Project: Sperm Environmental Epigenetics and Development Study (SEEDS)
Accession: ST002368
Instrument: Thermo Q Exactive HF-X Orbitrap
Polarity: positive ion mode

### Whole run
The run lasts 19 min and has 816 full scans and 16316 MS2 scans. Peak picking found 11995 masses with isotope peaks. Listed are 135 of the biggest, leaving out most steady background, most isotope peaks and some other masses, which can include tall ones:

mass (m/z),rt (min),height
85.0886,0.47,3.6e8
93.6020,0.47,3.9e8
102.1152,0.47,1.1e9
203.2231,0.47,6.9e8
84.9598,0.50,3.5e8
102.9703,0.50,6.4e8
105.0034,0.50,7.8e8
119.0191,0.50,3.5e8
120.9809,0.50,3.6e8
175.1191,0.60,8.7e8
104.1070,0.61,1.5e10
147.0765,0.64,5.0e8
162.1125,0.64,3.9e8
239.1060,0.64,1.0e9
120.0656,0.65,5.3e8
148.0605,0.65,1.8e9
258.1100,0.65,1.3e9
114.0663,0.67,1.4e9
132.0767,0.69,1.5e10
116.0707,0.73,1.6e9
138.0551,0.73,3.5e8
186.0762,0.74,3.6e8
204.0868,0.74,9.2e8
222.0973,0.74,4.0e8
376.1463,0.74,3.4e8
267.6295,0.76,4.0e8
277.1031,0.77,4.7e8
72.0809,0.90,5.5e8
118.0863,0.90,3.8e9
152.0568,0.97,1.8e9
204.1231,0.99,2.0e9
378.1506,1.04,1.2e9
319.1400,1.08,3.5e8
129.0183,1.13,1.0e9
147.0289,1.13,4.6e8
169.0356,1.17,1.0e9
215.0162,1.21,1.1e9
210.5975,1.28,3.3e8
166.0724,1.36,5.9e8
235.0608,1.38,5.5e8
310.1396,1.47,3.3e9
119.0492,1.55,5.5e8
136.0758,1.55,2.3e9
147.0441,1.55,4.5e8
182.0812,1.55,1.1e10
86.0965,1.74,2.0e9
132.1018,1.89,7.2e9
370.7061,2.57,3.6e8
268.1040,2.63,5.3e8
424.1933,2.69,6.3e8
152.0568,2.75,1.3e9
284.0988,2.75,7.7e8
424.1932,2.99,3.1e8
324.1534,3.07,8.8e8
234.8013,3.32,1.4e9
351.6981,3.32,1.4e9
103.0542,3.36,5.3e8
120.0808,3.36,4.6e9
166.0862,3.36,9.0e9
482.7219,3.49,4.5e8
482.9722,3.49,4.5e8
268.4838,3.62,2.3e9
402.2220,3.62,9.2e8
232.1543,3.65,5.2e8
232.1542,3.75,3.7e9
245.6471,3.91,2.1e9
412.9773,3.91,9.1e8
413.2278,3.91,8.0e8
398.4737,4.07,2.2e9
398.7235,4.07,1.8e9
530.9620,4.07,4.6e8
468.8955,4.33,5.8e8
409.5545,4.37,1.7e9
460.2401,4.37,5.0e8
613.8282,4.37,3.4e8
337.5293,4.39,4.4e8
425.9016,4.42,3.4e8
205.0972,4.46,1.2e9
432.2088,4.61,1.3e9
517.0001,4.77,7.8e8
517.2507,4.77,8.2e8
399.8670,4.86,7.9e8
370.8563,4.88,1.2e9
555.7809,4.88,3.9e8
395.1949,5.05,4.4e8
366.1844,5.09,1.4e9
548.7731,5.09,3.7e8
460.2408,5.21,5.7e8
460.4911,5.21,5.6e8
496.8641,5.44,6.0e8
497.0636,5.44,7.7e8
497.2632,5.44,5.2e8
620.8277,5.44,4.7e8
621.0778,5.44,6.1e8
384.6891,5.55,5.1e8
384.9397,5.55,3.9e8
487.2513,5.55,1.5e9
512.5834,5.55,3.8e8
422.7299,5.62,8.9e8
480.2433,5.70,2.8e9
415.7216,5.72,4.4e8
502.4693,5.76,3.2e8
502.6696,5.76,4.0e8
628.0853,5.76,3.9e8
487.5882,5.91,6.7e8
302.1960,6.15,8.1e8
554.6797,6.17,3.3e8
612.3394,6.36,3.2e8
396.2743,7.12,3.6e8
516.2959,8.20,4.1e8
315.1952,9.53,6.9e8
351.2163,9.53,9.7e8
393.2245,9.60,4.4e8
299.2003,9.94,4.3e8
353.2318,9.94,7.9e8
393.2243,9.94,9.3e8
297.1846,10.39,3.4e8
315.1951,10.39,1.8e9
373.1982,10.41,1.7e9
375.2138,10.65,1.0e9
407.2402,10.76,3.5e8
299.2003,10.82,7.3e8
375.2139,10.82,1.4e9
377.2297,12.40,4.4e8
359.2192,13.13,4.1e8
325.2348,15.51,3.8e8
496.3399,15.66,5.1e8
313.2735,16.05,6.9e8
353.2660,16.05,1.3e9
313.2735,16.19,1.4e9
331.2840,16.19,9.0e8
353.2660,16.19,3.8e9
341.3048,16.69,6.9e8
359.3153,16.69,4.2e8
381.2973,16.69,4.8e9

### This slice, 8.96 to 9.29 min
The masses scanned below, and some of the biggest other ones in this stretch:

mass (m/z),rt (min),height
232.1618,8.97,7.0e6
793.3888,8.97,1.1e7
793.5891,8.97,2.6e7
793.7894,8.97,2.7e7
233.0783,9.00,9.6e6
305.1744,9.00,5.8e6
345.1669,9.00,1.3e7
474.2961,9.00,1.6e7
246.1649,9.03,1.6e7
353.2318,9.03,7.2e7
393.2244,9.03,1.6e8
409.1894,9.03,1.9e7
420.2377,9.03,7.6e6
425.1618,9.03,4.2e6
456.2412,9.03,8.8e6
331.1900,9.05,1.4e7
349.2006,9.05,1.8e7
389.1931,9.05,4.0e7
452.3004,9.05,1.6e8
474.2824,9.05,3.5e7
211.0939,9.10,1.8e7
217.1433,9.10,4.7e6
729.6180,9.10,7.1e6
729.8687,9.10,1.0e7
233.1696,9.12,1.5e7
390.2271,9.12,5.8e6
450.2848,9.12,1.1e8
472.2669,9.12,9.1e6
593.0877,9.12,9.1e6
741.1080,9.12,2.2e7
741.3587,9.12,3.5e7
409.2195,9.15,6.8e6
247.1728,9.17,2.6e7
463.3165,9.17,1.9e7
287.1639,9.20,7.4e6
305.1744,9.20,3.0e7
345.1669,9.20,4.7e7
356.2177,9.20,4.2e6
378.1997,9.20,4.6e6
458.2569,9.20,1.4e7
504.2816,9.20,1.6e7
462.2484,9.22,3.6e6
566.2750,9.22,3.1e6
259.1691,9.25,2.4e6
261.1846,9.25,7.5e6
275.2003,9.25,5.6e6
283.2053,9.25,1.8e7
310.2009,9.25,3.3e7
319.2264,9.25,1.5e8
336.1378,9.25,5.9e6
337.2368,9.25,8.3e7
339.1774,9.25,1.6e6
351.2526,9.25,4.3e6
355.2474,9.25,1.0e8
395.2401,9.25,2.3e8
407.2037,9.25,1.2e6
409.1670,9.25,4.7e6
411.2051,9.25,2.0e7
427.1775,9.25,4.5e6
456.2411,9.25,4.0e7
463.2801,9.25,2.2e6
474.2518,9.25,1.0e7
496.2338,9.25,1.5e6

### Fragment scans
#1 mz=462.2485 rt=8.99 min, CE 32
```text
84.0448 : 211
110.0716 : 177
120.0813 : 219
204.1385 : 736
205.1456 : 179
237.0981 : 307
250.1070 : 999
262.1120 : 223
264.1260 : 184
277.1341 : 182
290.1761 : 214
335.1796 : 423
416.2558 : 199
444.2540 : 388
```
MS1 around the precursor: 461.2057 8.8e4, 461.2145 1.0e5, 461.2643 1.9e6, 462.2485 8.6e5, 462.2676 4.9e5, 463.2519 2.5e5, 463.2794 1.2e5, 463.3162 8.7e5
Low-mass fragments fit 120.0813 C8H10N+, 110.0716 C5H8N3+, 84.0448 C4H6NO+. No formula scored well. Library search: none.

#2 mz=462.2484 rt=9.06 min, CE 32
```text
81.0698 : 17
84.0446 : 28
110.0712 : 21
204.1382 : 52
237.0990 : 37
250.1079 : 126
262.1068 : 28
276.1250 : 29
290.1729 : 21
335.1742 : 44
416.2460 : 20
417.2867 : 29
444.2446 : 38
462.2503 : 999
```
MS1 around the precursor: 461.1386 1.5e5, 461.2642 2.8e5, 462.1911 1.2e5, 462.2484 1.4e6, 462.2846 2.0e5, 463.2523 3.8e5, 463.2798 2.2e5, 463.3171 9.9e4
Best ion formula, uncertain: C25H36NO7+. The call may need more than this one scan.
Peak assignments: 81.0698 = C6H9+; 204.1382 = C13H18NO+; 237.0990 = C12H15NO4+•; 250.1079 = C13H16NO4+; 262.1068 = C14H16NO4+; 335.1742 = C18H25NO5+•; 462.2503 = C25H36NO7+ (precursor)

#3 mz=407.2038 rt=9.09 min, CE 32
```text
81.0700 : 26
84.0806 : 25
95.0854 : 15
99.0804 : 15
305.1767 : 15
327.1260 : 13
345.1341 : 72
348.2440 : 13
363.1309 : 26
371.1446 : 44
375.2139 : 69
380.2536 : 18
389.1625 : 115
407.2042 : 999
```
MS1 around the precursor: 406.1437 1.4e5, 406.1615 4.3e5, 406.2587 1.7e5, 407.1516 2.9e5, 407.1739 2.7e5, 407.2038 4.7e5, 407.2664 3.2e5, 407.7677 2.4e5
Low-mass fragments fit 99.0804 C6H11O+, 95.0854 C7H11+, 84.0806 C5H10N+, 81.0700 C6H9+. No formula scored well. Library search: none. The spectrum may be mixed.

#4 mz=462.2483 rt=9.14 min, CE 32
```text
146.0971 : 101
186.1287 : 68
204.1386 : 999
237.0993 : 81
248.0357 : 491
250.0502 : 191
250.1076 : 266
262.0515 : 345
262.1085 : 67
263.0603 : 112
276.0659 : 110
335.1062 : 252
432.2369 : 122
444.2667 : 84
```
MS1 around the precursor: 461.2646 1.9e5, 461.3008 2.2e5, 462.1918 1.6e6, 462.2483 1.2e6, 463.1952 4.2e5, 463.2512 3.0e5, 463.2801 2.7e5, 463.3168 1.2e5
Low-mass fragments fit 146.0971 C10H12N+. No formula scored well. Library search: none. The spectrum may be mixed.

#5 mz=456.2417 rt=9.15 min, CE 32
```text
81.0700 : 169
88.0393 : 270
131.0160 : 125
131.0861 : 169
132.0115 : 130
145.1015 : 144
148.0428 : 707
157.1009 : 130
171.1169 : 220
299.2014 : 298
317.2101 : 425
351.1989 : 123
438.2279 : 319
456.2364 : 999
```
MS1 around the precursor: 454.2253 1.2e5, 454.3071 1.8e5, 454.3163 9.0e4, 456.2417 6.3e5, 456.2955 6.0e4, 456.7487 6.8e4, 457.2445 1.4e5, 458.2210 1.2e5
Low-mass fragments fit 171.1169 C13H15+, 157.1009 C12H13+, 145.1015 C11H13+, 131.0861 C10H11+, 88.0393 C3H6NO2+, 81.0700 C6H9+. No formula scored well. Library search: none.

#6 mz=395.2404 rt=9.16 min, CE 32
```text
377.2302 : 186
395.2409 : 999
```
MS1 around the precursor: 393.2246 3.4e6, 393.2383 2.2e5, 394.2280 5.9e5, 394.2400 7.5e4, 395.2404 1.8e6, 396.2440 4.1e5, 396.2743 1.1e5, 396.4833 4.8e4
C20H36NaO6+; most likely C20H36O6 as [M+Na]+. No structure assigned.
Peak assignments: 377.2302 = C20H34NaO5+ (loss of H2O); 395.2409 = C20H36NaO6+ (precursor)

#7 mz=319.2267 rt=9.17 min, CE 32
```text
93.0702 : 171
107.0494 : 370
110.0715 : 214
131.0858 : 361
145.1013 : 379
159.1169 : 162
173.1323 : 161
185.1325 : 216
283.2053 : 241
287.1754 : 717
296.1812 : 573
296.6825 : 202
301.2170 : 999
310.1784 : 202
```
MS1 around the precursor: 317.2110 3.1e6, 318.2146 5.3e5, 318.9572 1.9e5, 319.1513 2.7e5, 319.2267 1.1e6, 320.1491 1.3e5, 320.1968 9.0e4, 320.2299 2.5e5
Precursor loses H2O to 301.2170, 2 H2O to 283.2053. Low-mass fragments fit 173.1323 C13H17+, 159.1169 C12H15+, 145.1013 C11H13+, 131.0858 C10H11+, 110.0715 C5H8N3+, 107.0494 C7H7O+, 93.0702 C7H9+. No formula scored well. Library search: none.

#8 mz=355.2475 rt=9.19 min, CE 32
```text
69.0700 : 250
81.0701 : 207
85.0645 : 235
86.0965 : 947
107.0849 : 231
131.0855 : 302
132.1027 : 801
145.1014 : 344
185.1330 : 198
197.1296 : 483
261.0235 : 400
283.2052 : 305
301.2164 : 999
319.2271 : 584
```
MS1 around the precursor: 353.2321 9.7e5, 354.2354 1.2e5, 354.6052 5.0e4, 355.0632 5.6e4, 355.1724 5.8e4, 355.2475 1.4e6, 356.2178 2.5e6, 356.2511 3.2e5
Precursor loses 2 H2O to 319.2271, 3 H2O to 301.2164. Low-mass fragments fit 145.1014 C11H13+, 131.0855 C10H11+, 86.0965 C5H12N+, 85.0645 C5H9O+, 81.0701 C6H9+, 69.0700 C5H9+. No formula scored well. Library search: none.

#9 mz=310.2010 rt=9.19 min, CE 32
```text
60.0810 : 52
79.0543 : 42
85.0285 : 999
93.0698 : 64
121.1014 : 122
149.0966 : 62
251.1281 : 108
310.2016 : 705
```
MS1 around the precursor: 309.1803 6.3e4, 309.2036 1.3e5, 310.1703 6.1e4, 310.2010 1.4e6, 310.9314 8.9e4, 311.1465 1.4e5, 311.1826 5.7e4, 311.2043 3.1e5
Fragments are those of a acylcarnitine. Mass fits CAR 10:3, C17H27NO4, as [M+H]+.
Peak assignments: 60.0810 = C3H10N+; 79.0543 = C6H7+; 85.0285 = C4H5O2+; 93.0698 = C7H9+; 121.1014 = C9H13+; 149.0966 = C10H13O+; 251.1281 = C14H19O4+ (loss of C3H9N); 310.2016 = C17H28NO4+ (precursor)

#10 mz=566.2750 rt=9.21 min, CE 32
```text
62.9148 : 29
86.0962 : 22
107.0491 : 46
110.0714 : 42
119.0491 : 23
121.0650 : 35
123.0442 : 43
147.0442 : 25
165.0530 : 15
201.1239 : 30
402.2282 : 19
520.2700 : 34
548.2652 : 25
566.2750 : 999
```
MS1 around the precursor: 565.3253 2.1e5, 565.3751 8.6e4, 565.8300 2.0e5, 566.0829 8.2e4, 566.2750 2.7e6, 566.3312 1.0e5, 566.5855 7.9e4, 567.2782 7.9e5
Precursor loses H2O to 548.2652, CH2O2 to 520.2700. Low-mass fragments fit 123.0442 C7H7O2+, 121.0650 C8H9O+, 110.0714 C5H8N3+, 107.0491 C7H7O+, 86.0962 C5H12N+. Candidate ion formulas, none certain: C25H40N7O6S+, score 0.10. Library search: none.

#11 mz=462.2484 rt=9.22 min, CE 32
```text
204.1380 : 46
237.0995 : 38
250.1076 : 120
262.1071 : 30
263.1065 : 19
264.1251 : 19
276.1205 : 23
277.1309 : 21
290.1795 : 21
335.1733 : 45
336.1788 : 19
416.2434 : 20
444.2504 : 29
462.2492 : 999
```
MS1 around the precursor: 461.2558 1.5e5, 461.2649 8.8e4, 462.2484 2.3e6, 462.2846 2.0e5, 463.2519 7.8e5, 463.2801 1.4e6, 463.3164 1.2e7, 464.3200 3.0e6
Best ion formula, uncertain: C25H36NO7+. Another ion of the same compound would help confirm this.
Peak assignments: 204.1380 = C13H18NO+; 237.0995 = C12H15NO4+•; 250.1076 = C13H16NO4+; 262.1071 = C14H16NO4+; 277.1309 = C15H19NO4+•; 335.1733 = C18H25NO5+•; 416.2434 = C24H34NO5+ (loss of CH2O2); 462.2492 = C25H36NO7+ (precursor)

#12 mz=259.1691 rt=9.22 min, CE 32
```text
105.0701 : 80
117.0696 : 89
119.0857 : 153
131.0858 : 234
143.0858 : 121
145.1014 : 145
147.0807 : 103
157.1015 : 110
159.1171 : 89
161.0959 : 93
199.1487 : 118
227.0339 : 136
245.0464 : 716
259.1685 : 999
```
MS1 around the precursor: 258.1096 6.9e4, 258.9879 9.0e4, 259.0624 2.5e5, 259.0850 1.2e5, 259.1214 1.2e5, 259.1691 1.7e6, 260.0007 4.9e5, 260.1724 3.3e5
The ion is C17H23O2+.
Peak assignments: 105.0701 = C8H9+; 117.0696 = C9H9+; 119.0857 = C9H11+; 131.0858 = C10H11+; 143.0858 = C11H11+; 145.1014 = C11H13+; 147.0807 = C10H11O+; 157.1015 = C12H13+; 159.1171 = C12H15+; 161.0959 = C11H13O+ (loss of C6H10O); 199.1487 = C15H19+ (loss of C2H4O2); 259.1685 = C17H23O2+ (precursor)

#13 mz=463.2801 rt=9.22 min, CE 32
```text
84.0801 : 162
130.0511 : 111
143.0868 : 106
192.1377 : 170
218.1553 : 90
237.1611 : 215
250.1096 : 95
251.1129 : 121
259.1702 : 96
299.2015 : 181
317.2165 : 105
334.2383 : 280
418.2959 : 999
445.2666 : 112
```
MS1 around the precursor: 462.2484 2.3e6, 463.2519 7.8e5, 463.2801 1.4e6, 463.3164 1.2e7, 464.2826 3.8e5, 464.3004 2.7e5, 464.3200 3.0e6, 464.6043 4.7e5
No formula scored well. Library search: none. The spectrum may be mixed.

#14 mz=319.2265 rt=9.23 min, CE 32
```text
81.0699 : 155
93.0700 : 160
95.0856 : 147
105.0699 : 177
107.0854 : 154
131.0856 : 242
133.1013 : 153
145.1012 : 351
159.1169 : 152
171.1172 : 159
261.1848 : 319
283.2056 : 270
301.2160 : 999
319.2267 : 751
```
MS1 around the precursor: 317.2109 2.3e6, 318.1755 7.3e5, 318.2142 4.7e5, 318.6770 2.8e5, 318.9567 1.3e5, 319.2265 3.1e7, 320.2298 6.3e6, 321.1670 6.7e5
The ion is C20H31O3+.
Peak assignments: 81.0699 = C6H9+; 93.0700 = C7H9+; 95.0856 = C7H11+; 105.0699 = C8H9+; 107.0854 = C8H11+; 131.0856 = C10H11+; 133.1013 = C10H13+; 145.1012 = C11H13+; 159.1169 = C12H15+; 171.1172 = C13H15+; 261.1848 = C17H25O2+ (loss of C3H6O); 283.2056 = C20H27O+ (loss of 2 H2O); 301.2160 = C20H29O2+ (loss of H2O); 319.2267 = C20H31O3+ (precursor)

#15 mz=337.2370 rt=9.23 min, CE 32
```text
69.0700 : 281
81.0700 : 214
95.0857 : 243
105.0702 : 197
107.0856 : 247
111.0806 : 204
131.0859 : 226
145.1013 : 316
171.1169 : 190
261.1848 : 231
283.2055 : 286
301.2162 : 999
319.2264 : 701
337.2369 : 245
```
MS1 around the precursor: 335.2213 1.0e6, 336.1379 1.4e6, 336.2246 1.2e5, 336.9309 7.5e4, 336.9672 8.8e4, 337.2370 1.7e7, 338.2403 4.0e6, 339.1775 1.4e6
The ion is C20H33O4+.
Peak assignments: 69.0700 = C5H9+; 81.0700 = C6H9+; 95.0857 = C7H11+; 105.0702 = C8H9+; 107.0856 = C8H11+; 111.0806 = C7H11O+; 131.0859 = C10H11+; 145.1013 = C11H13+; 171.1169 = C13H15+; 261.1848 = C17H25O2+ (loss of C3H8O2); 283.2055 = C20H27O+ (loss of 3 H2O); 301.2162 = C20H29O2+ (loss of 2 H2O); 319.2264 = C20H31O3+ (loss of H2O); 337.2369 = C20H33O4+ (precursor)

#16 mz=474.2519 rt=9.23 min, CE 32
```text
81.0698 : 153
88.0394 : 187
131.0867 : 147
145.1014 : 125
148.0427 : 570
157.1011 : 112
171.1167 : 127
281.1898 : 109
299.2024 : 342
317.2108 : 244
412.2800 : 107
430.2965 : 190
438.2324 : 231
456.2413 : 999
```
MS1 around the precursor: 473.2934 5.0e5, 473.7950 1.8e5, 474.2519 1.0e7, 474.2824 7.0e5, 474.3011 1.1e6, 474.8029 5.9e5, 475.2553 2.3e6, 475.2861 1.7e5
C23H40NO7S+; most likely C23H39NO7S as [M+H]+. No structure assigned.
Peak assignments: 81.0698 = C6H9+; 88.0394 = C3H6NO2+; 145.1014 = C11H13+; 148.0427 = C5H10NO2S+; 157.1011 = C12H13+; 171.1167 = C13H15+; 281.1898 = C20H25O+; 317.2108 = C20H29O3+; 438.2324 = C23H36NO5S+ (loss of 2 H2O); 456.2413 = C23H38NO6S+ (loss of H2O)

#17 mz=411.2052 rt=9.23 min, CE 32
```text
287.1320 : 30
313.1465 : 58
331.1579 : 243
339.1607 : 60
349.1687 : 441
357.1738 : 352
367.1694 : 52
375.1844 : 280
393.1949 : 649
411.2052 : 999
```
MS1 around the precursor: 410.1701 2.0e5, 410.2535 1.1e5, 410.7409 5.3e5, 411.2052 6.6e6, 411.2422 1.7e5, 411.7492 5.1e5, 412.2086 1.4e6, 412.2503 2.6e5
Precursor loses H2O to 393.1949, 2 H2O to 375.1844, 3 H2O to 357.1738. No formula scored well. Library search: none.

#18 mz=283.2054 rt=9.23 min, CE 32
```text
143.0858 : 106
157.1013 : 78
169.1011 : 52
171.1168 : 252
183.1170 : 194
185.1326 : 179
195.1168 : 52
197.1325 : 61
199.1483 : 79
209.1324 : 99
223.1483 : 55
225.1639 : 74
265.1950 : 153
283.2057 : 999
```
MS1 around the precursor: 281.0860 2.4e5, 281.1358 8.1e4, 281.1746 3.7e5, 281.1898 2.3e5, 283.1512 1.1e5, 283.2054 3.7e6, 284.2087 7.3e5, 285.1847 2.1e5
Appears at about the same time as scan 14, whose fragments include this mass, so it may be a piece broken off in the ion source. From this scan alone: The ion is C20H27O+.
Peak assignments: 143.0858 = C11H11+; 157.1013 = C12H13+; 169.1011 = C13H13+; 171.1168 = C13H15+; 183.1170 = C14H15+; 185.1326 = C14H17+ (loss of C6H10O); 195.1168 = C15H15+ (loss of C5H12O); 197.1325 = C15H17+ (loss of C5H10O); 199.1483 = C15H19+ (loss of C5H8O); 209.1324 = C16H17+ (loss of C4H10O); 223.1483 = C17H19+ (loss of C3H8O); 225.1639 = C17H21+ (loss of C3H6O); 265.1950 = C20H25+ (loss of H2O); 283.2057 = C20H27O+ (precursor)

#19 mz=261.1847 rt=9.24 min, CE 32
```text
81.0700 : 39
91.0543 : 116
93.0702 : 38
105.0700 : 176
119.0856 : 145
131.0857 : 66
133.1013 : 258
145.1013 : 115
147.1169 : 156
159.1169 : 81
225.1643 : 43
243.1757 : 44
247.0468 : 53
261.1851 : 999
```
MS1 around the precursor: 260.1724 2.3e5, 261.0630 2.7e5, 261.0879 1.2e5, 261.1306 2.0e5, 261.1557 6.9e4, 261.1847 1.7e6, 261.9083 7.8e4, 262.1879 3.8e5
The ion is C17H25O2+.
Peak assignments: 81.0700 = C6H9+; 91.0543 = C7H7+; 93.0702 = C7H9+; 105.0700 = C8H9+; 119.0856 = C9H11+; 131.0857 = C10H11+; 133.1013 = C10H13+; 145.1013 = C11H13+; 147.1169 = C11H15+; 159.1169 = C12H15+; 225.1643 = C17H21+ (loss of 2 H2O); 261.1851 = C17H25O2+ (precursor)

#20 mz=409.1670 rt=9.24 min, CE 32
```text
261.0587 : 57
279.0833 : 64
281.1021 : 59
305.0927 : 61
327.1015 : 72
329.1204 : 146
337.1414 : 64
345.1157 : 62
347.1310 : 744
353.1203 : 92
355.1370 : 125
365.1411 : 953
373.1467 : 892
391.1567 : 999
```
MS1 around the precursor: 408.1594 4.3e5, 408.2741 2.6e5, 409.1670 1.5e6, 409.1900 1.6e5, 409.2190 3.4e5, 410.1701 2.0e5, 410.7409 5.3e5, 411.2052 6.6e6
Precursor loses H2O to 391.1567, 2 H2O to 373.1467. Candidate ion formulas, none certain: C22H22FN4O3+, score 0.64; C19H23F2N4O4+, score 0.26. Top candidate: [M+H]+ of C22H21FN4O3. Assuming C22H22FN4O3+: fragments: 391.1567 C22H20FN4O2+, 373.1467 C22H18FN4O+, 365.1411 C20H18FN4O2+, 355.1370 C22H16FN4+, 347.1310 C20H16FN4O+, 345.1157 C20H14FN4O+, 329.1204 C20H14FN4+, 305.0927 C18H13N2O3+. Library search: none.

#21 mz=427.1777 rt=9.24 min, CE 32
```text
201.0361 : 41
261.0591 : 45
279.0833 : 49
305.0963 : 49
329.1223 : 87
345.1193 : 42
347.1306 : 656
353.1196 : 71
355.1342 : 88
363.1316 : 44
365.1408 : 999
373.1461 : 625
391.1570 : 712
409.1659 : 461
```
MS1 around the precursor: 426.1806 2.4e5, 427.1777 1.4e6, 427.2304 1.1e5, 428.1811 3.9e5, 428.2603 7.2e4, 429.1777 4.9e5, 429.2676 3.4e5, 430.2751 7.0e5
Precursor loses 2 H2O to 391.1570, 3 H2O to 373.1461. No formula scored well. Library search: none.

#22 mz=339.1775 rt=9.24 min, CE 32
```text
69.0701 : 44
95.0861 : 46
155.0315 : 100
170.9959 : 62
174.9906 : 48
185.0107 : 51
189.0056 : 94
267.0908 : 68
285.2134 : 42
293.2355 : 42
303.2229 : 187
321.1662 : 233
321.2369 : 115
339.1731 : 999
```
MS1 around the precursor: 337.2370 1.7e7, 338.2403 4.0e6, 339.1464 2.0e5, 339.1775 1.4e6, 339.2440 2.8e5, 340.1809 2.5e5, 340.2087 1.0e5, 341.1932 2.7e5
Precursor loses H2O to 321.1662. Low-mass fragments fit 95.0861 C7H11+, 69.0701 C5H9+. No formula scored well. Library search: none.

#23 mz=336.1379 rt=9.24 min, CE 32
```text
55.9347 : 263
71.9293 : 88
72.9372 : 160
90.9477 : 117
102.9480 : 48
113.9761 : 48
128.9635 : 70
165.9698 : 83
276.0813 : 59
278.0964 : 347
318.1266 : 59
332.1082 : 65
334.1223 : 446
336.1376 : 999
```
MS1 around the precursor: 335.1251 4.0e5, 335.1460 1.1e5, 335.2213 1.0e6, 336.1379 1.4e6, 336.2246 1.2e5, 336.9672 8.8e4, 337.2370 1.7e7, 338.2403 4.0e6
Likely iron adduct ion: FeC17H28O3+.

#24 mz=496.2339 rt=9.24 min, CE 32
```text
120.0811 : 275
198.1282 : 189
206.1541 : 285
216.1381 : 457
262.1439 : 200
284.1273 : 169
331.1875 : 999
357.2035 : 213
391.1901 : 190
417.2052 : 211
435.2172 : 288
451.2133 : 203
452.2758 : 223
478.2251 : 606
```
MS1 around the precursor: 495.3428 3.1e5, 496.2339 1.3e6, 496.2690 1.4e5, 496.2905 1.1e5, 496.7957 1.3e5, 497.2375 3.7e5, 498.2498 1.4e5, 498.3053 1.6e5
Elutes with scan 16, and the two masses fit one molecule, C23H39NO7S, as [M+H]+ there and [M+Na]+ here. That would make the ion C23H39NNaO7S+.
Peak assignments: 120.0811 = C8H10N+; 206.1541 = C13H20NO+; 216.1381 = C14H18NO+; 262.1439 = C15H20NO3+; 331.1875 = C18H28NaO4+; 357.2035 = C20H30NaO4+; 435.2172 = C22H36NaO5S+ (loss of CH3NO2); 451.2133 = C22H36NaO6S+ (loss of CH3NO); 478.2251 = C23H37NNaO6S+ (loss of H2O)

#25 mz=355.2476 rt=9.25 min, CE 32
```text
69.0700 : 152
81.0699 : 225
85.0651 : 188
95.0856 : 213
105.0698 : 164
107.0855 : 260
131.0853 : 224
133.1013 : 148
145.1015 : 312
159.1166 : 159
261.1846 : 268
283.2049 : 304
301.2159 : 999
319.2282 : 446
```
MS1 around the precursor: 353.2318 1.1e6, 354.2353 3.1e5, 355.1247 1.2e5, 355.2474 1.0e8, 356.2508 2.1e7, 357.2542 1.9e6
The ion is C20H35O5+.
Peak assignments: 69.0700 = C5H9+; 81.0699 = C6H9+; 85.0651 = C5H9O+; 95.0856 = C7H11+; 105.0698 = C8H9+; 107.0855 = C8H11+; 131.0853 = C10H11+; 133.1013 = C10H13+; 145.1015 = C11H13+; 159.1166 = C12H15+; 261.1846 = C17H25O2+; 283.2049 = C20H27O+; 301.2159 = C20H29O2+ (loss of 3 H2O); 319.2282 = C20H31O3+ (loss of 2 H2O)
Possible structures for C20H34O5 [M+H]+ (probability): 6% CC1CCC2(CO)C(C(=O)O)=CCCC2C1(C)CCC(CO)CCO; 5% dinoprost, CCCCCC(O)C=CC1C(O)CC(O)C1CC=CCCCC(=O)O; 89% something else

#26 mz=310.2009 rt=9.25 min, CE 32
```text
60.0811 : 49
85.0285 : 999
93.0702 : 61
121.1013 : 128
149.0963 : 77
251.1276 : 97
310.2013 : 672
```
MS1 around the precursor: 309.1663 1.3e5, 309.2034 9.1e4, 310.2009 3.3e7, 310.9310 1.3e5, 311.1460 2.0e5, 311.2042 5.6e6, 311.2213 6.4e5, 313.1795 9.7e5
Level 3: CAR 10:3 | C17H27NO4 | [M+H]+.
Peak assignments: 60.0811 = C3H10N+; 85.0285 = C4H5O2+; 93.0702 = C7H9+; 121.1013 = C9H13+; 149.0963 = C10H13O+; 251.1276 = C14H19O4+ (loss of C3H9N); 310.2013 = C17H28NO4+ (precursor)

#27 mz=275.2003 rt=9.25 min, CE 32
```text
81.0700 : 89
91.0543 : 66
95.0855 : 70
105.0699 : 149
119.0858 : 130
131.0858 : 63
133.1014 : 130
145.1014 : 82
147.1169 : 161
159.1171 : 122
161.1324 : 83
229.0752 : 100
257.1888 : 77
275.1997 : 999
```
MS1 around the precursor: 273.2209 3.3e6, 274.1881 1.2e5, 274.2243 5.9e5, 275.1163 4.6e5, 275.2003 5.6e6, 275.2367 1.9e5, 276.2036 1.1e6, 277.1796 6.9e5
The ion is C18H27O2+.
Peak assignments: 81.0700 = C6H9+; 91.0543 = C7H7+; 95.0855 = C7H11+; 105.0699 = C8H9+; 119.0858 = C9H11+; 131.0858 = C10H11+; 133.1014 = C10H13+; 145.1014 = C11H13+; 147.1169 = C11H15+; 159.1171 = C12H15+; 161.1324 = C12H17+; 275.1997 = C18H27O2+ (precursor)

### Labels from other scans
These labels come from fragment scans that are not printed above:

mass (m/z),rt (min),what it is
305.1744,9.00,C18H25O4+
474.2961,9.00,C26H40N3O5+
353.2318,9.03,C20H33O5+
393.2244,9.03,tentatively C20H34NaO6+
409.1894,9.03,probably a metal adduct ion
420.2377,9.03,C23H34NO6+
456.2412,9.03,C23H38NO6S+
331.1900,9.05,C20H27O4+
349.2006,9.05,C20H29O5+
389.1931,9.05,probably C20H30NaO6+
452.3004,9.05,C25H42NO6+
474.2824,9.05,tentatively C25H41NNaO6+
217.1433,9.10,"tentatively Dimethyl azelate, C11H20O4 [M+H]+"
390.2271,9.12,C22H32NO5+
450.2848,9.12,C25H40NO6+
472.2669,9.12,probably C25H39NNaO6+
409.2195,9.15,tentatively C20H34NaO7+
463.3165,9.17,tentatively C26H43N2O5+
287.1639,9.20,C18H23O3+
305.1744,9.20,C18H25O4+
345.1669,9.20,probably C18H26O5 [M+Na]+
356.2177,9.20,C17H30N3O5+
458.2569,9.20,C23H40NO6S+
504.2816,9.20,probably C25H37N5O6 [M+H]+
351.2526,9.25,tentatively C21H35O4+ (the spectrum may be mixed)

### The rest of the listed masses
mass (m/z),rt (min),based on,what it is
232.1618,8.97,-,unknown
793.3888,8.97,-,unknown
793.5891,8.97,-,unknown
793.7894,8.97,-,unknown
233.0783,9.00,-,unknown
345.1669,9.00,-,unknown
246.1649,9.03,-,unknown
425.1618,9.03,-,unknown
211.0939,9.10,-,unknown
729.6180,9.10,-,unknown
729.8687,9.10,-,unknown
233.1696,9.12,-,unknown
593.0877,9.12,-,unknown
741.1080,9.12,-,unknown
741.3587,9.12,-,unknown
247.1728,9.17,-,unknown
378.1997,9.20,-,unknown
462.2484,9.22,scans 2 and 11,tentatively C25H36NO7+
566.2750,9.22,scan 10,unknown
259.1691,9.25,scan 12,C17H23O2+
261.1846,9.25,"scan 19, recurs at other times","C17H25O2+ (perhaps background, or a peak's tail)"
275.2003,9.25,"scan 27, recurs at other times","C18H27O2+ (perhaps background, or a peak's tail)"
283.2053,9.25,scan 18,C20H27O+
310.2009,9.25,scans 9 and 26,"CAR 10:3, C17H27NO4 [M+H]+"
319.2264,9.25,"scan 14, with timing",probably [M+H-2H2O]+ of the molecule that gives 355.2474 (C20H34O5)
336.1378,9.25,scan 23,probably an iron adduct ion
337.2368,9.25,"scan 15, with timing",probably [M+H-H2O]+ of the molecule that gives 355.2474 (C20H34O5)
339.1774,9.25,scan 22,unknown
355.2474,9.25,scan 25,"C20H35O5+, which with 337.2368 and 319.2264 fits [M+H]+ of C20H34O5"
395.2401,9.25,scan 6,probably C20H36O6 [M+Na]+
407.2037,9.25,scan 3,unknown
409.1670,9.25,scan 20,unknown
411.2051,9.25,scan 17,unknown
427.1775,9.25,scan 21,unknown
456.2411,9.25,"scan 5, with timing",probably [M+H-H2O]+ of the molecule that gives 474.2518 (C23H39NO7S)
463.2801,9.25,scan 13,unknown
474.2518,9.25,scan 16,probably C23H39NO7S [M+H]+
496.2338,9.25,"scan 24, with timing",probably [M+Na]+ of the molecule that gives 474.2518 (C23H39NO7S)

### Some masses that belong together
- At 9.25 min, 3 masses probably come from one molecule, C23H39NO7S: 474.2518 [M+H]+, 496.2338 [M+Na]+ and 456.2411 [M+H-H2O]+.
- At 9.25 min, 3 masses probably come from one molecule, C20H34O5: 355.2474 [M+H]+, 337.2368 [M+H-H2O]+ and 319.2264 [M+H-2H2O]+.